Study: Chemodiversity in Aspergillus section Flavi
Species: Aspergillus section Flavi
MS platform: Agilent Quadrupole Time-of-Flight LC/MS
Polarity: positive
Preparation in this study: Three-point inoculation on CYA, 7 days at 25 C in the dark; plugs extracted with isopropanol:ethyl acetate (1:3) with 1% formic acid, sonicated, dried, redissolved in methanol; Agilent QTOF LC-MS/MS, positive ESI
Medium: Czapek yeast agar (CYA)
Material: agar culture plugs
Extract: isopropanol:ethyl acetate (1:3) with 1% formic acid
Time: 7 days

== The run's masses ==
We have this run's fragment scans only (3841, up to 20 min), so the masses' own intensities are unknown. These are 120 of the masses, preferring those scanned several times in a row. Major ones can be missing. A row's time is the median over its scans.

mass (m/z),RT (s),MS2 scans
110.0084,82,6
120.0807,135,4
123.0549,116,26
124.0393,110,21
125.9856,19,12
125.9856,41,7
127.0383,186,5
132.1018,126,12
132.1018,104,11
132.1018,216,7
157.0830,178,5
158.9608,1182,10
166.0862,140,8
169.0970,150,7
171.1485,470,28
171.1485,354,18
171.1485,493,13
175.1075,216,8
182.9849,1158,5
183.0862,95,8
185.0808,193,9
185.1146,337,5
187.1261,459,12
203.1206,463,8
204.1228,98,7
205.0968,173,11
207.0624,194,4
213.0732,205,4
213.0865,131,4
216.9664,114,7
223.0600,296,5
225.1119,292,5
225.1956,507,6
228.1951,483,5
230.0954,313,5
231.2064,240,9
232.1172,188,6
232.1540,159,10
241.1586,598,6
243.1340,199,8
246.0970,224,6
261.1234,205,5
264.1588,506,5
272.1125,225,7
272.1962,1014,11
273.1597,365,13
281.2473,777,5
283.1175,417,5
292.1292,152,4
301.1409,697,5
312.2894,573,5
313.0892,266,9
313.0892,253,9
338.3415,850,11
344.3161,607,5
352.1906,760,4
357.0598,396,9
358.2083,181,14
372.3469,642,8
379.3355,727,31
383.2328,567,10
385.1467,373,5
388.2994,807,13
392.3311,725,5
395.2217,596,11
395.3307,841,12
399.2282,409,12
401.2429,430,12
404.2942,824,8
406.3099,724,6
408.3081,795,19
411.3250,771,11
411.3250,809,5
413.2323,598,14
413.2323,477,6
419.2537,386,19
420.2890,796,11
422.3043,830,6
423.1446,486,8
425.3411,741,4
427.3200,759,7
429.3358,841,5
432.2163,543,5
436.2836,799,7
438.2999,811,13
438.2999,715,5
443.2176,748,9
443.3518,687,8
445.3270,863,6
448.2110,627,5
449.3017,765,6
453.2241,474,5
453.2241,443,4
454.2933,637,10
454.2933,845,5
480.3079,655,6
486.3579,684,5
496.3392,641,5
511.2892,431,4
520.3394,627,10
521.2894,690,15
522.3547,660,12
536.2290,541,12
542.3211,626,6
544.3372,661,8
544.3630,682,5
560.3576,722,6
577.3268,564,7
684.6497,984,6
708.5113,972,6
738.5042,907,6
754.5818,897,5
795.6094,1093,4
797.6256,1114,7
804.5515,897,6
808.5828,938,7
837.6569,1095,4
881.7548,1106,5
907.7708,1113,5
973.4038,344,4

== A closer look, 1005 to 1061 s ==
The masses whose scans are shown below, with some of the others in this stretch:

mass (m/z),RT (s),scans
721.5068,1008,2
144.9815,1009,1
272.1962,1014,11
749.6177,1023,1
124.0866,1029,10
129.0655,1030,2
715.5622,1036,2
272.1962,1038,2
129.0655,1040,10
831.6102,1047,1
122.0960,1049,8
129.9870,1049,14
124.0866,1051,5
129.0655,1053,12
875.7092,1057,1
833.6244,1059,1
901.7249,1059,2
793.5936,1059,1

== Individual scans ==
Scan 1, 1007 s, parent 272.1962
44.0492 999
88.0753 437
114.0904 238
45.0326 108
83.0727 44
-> Best ion formula, uncertain: C13H26N3O3+. A better scan would help confirm this. Confidence 0.69.
Peaks: m/z 44.0492 C2H6N+; m/z 45.0326 C2H5O+; m/z 88.0753 C4H10NO+; m/z 114.0904 C6H12NO+

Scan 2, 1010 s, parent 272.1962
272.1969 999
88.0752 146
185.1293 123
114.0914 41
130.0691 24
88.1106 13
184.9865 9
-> Best ion formula, uncertain: C13H26N3O3+. A better scan would help confirm this. Confidence 0.69.
Peaks: m/z 88.0752 C4H10NO+; m/z 114.0914 C6H12NO+; m/z 272.1969 precursor

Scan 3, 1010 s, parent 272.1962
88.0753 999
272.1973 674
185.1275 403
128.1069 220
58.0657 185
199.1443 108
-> Best ion formula, uncertain: C13H26N3O3+. A better scan would help confirm this. Confidence 0.68.
Peaks: m/z 58.0657 C3H8N+; m/z 88.0753 C4H10NO+; m/z 128.1069 C7H14NO+; m/z 185.1275 C9H17N2O2+ (C4H9NO lost); m/z 199.1443 C10H19N2O2+ (C3H7NO lost); m/z 272.1973 precursor

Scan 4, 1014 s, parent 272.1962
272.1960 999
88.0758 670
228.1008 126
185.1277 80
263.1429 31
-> Best ion formula, uncertain: C13H26N3O3+. A better scan would help confirm this. Confidence 0.66.
Peaks: m/z 88.0758 C4H10NO+; m/z 185.1277 C9H17N2O2+ (C4H9NO lost); m/z 272.1960 precursor

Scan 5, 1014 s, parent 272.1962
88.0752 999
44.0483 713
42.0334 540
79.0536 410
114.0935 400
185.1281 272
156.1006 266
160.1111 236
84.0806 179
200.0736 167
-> Best ion formula, uncertain: C13H26N3O3+. A better scan would help confirm this. Confidence 0.71.
Peaks: m/z 42.0334 C2H4N+; m/z 79.0536 C6H7+; m/z 84.0806 C5H10N+; m/z 88.0752 C4H10NO+; m/z 160.1111 C11H14N+; m/z 185.1281 C9H17N2O2+ (C4H9NO lost)

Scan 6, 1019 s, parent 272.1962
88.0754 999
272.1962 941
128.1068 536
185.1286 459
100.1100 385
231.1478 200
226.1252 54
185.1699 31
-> Best ion formula, uncertain: C13H26N3O3+. A better scan would help confirm this. Confidence 0.67.
Peaks: m/z 88.0754 C4H10NO+; m/z 128.1068 C7H14NO+; m/z 185.1286 C9H17N2O2+ (C4H9NO lost); m/z 272.1962 precursor

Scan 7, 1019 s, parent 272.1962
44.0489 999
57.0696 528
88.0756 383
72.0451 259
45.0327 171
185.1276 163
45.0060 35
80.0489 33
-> Best ion formula, uncertain: C13H26N3O3+. A better scan would help confirm this. Confidence 0.71.
Peaks: m/z 44.0489 C2H6N+; m/z 45.0327 C2H5O+; m/z 57.0696 C4H9+; m/z 72.0451 C3H6NO+; m/z 88.0756 C4H10NO+; m/z 185.1276 C9H17N2O2+ (C4H9NO lost)

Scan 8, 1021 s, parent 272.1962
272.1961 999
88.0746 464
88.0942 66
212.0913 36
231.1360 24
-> C13H26N3O3+; most likely C13H25N3O3 as [M+H]+. No structure assigned. A better scan would help confirm this. Confidence 0.72.
Peaks: m/z 88.0746 C4H10NO+; m/z 272.1961 precursor

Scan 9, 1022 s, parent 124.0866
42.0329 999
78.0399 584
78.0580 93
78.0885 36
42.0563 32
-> [M+H]+ of C6H9N3; a weak lead is 3,3'-Iminobispropanenitrile, N#CCCNCCC#N or something close to it. A better scan would help confirm this. Confidence 0.58.
Ranked candidates for C6H9N3 [M+H]+: 3,3'-Iminobispropanenitrile, N#CCCNCCC#N (0.44); 2,5-dimethylpyrimidin-4-amine, Cc1ncc(C)c(N)n1 (0.17); not listed (0.39)
Peaks: m/z 42.0329 C2H4N+ (C4H6N2 lost)

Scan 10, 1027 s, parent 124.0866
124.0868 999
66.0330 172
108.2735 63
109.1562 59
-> C6H10N3+; most likely C6H9N3 as [M+H]+. No structure assigned. A better scan would help confirm this. Confidence 0.81.
Ranked candidates for C6H9N3 [M+H]+: 2,5-dimethylpyrimidin-4-amine, Cc1ncc(C)c(N)n1 (0.31); 3,3'-Iminobispropanenitrile, N#CCCNCCC#N (0.06); 3,6-dihydro-2H-1,2,5-triazonine, C1=CCN=CCNN=C1 (0.04); not listed (0.59)
Peaks: m/z 66.0330 C4H4N+ (C2H6N2 lost); m/z 124.0868 precursor

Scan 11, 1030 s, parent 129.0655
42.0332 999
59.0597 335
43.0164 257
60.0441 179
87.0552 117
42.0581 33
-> Best ion formula, uncertain: C5H9N2O2+. Confidence 0.51.
Ranked candidates: CC(=O)NCC(N)C(=O)O as [M+H-H2O]+ (0.09); N-(2-oxoazetidin-3-yl)acetamide, CC(=O)NC1CNC1=O as [M+H]+ (0.04); not listed (0.87)
Peaks: m/z 42.0332 C2H4N+ (C3H5NO2 lost); m/z 59.0597 C2H7N2+ (C3H2O2 lost); m/z 60.0441 C2H6NO+ (C3H3NO lost); m/z 87.0552 C3H7N2O+ (C2H2O lost)

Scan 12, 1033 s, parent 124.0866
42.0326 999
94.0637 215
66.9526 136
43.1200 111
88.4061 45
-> Best ion formula, uncertain: C6H10N3+.

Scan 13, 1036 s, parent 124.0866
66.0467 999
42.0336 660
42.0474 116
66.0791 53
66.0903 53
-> C6H10N3+; most likely C6H9N3 as [M+H]+. No structure assigned. Confidence 0.78.
Ranked candidates for C6H9N3 [M+H]+: 2-amino-4,6-dimethylpyrimidine, Cc1cc(C)nc(N)n1 (0.28); benzene-1,3,5-triamine, Nc1cc(N)cc(N)c1 (0.04); not listed (0.68)
Peaks: m/z 42.0336 C2H4N+ (C4H6N2 lost)

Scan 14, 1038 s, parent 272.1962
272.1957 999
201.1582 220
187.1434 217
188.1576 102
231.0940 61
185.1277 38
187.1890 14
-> Best ion formula, uncertain: C13H26N3O3+. A better scan would help confirm this.

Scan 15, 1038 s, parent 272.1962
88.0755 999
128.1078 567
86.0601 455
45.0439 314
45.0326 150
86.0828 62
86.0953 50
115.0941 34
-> Best ion formula, uncertain: C13H26N3O3+. A better scan would help confirm this. Confidence 0.72.
Peaks: m/z 45.0326 C2H5O+; m/z 86.0601 C4H8NO+; m/z 86.0953 C5H12N+; m/z 88.0755 C4H10NO+

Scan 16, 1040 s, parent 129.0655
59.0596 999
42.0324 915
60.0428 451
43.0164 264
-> Ion formula C5H9N2O2+; adduct and structure open. A better scan would help confirm this.

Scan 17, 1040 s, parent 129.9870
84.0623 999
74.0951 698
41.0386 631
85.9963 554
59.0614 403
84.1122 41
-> Losses from the precursor: CO2 to 85.9963. Formula: undetermined. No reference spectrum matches.

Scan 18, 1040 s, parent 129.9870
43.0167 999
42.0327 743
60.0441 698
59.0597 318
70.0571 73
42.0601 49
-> Formula: undetermined. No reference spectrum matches.

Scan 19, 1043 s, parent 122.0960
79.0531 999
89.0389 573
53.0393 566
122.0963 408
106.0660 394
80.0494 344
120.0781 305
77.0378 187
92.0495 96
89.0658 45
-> Ion formula C8H12N+; adduct and structure open. A better scan would help confirm this. Confidence 0.98.
Peaks: m/z 53.0393 C4H5+ (C4H7N lost); m/z 77.0378 C6H5+ (C2H7N lost); m/z 79.0531 C6H7+ (C2H5N lost); m/z 80.0494 C5H6N+ (C3H6 lost); m/z 92.0495 C6H6N+ (C2H6 lost); m/z 122.0963 precursor

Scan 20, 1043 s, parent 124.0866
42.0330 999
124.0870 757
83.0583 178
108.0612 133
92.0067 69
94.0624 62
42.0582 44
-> [M+H]+ of C6H9N3; best candidate, uncertain: 3,3'-Iminobispropanenitrile, N#CCCNCCC#N. Confidence 0.66.
Ranked candidates for C6H9N3 [M+H]+: 3,3'-Iminobispropanenitrile, N#CCCNCCC#N (0.66); 2,5-dimethylpyrimidin-4-amine, Cc1ncc(C)c(N)n1 (0.10); not listed (0.24)
Peaks: m/z 42.0330 C2H4N+ (C4H6N2 lost); m/z 124.0870 precursor

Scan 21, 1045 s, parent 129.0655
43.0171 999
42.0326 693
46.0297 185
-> Ion formula C5H9N2O2+; adduct and structure open. A better scan would help confirm this. Confidence 0.97.
Peaks: m/z 43.0171 C2H3O+ (C3H6N2O lost)

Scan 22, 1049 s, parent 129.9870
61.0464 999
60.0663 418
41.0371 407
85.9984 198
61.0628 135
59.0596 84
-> Losses from the precursor: CO2 to 85.9984. Formula: undetermined. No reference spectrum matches.

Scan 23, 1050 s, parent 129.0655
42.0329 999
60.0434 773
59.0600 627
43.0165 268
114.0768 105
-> C5H9N2O2+; most likely C5H8N2O2 as [M+H]+. No structure assigned. A better scan would help confirm this. Confidence 0.82.
Peaks: m/z 42.0329 C2H4N+ (C3H5NO2 lost); m/z 59.0600 C2H7N2+ (C3H2O2 lost); m/z 60.0434 C2H6NO+ (C3H3NO lost)

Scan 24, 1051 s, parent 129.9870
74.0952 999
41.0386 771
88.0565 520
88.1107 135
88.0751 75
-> Formula: undetermined. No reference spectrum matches.

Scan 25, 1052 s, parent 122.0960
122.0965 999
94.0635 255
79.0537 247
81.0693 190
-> Ion formula C8H12N+; adduct and structure open. Confidence 0.98.
Peaks: m/z 79.0537 C6H7+ (C2H5N lost); m/z 81.0693 C6H9+ (C2H3N lost); m/z 122.0965 precursor

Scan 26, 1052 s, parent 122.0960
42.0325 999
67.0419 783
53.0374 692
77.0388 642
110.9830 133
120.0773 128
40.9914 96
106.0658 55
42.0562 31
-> Ion formula C8H12N+; adduct and structure open. A better scan would help confirm this.

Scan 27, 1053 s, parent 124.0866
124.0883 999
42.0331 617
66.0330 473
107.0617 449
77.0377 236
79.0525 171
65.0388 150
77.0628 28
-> Low-mass fragments fit 65.0388 C5H5+, 42.0331 C2H4N+. Formula: undetermined. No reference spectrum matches.

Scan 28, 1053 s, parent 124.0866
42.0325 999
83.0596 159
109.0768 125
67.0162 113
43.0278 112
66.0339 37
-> Ion formula C6H10N3+; adduct and structure open. A better scan would help confirm this.

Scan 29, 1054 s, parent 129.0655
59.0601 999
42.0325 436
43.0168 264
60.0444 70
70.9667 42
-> C5H9N2O2+; most likely C5H8N2O2 as [M+H]+. No structure assigned. A better scan would help confirm this. Confidence 0.80.
Peaks: m/z 43.0168 C2H3O+ (C3H6N2O lost); m/z 59.0601 C2H7N2+ (C3H2O2 lost); m/z 60.0444 C2H6NO+ (C3H3NO lost)

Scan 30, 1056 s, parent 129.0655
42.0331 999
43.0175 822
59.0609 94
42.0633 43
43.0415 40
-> Best ion formula, uncertain: C5H9N2O2+. Confidence 0.73.
Peaks: m/z 42.0331 C2H4N+ (C3H5NO2 lost); m/z 43.0175 C2H3O+ (C3H6N2O lost); m/z 59.0609 C2H7N2+ (C3H2O2 lost)

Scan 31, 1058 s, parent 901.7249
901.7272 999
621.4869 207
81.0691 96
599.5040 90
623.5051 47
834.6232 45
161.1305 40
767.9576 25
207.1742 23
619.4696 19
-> Best ion formula, uncertain: C57H98NaO6+.
Peaks: m/z 81.0691 C6H9+; m/z 207.1742 C14H23O+; m/z 599.5040 C39H67O4+; m/z 621.4869 C41H65O4+; m/z 901.7272 precursor

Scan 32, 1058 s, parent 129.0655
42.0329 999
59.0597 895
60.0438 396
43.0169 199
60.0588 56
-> C5H9N2O2+; most likely C5H8N2O2 as [M+H]+. No structure assigned. A better scan would help confirm this. Confidence 0.80.
Peaks: m/z 42.0329 C2H4N+ (C3H5NO2 lost); m/z 43.0169 C2H3O+ (C3H6N2O lost); m/z 59.0597 C2H7N2+ (C3H2O2 lost); m/z 60.0438 C2H6NO+ (C3H3NO lost)

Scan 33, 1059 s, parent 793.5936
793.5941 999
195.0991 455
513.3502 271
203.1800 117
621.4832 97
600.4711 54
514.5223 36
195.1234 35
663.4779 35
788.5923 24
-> C48H82NaO7+; most likely C48H82O7 as [M+Na]+. No structure assigned. A better scan would help confirm this. Confidence 0.75.
Peaks: m/z 195.0991 C9H16NaO3+; m/z 203.1800 C15H23+; m/z 600.4711 C36H65NaO5+•; m/z 621.4832 C39H66NaO4+; m/z 793.5941 precursor

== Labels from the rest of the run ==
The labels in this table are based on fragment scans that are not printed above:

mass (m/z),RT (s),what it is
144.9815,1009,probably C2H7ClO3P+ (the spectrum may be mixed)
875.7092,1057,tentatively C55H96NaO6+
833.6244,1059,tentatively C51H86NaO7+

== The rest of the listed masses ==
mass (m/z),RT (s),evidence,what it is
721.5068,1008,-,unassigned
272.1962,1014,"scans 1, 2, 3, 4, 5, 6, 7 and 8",probably C13H25N3O3 [M+H]+
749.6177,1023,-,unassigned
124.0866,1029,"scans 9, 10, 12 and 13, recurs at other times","tentatively 3,3'-Iminobispropanenitrile or an isomer, C6H9N3 [M+H]+ (perhaps background, or a peak's tail)"
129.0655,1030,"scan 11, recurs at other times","tentatively C5H9N2O2+ (perhaps background, or a peak's tail)"
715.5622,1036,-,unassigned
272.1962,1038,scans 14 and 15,tentatively C13H26N3O3+
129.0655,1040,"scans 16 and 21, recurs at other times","probably C5H9N2O2+ (perhaps background, or a peak's tail)"
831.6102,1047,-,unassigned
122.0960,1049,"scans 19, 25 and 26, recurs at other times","probably C8H12N+ (perhaps background, or a peak's tail)"
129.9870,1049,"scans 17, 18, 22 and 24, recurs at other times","unassigned (perhaps background, or a peak's tail)"
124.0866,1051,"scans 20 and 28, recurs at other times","tentatively 3,3'-Iminobispropanenitrile, C6H9N3 [M+H]+ (perhaps background, or a peak's tail)"
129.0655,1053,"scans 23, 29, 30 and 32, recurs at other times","probably C5H8N2O2 [M+H]+ (perhaps background, or a peak's tail)"
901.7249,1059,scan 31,tentatively C57H98NaO6+
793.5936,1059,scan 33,probably C48H82O7 [M+Na]+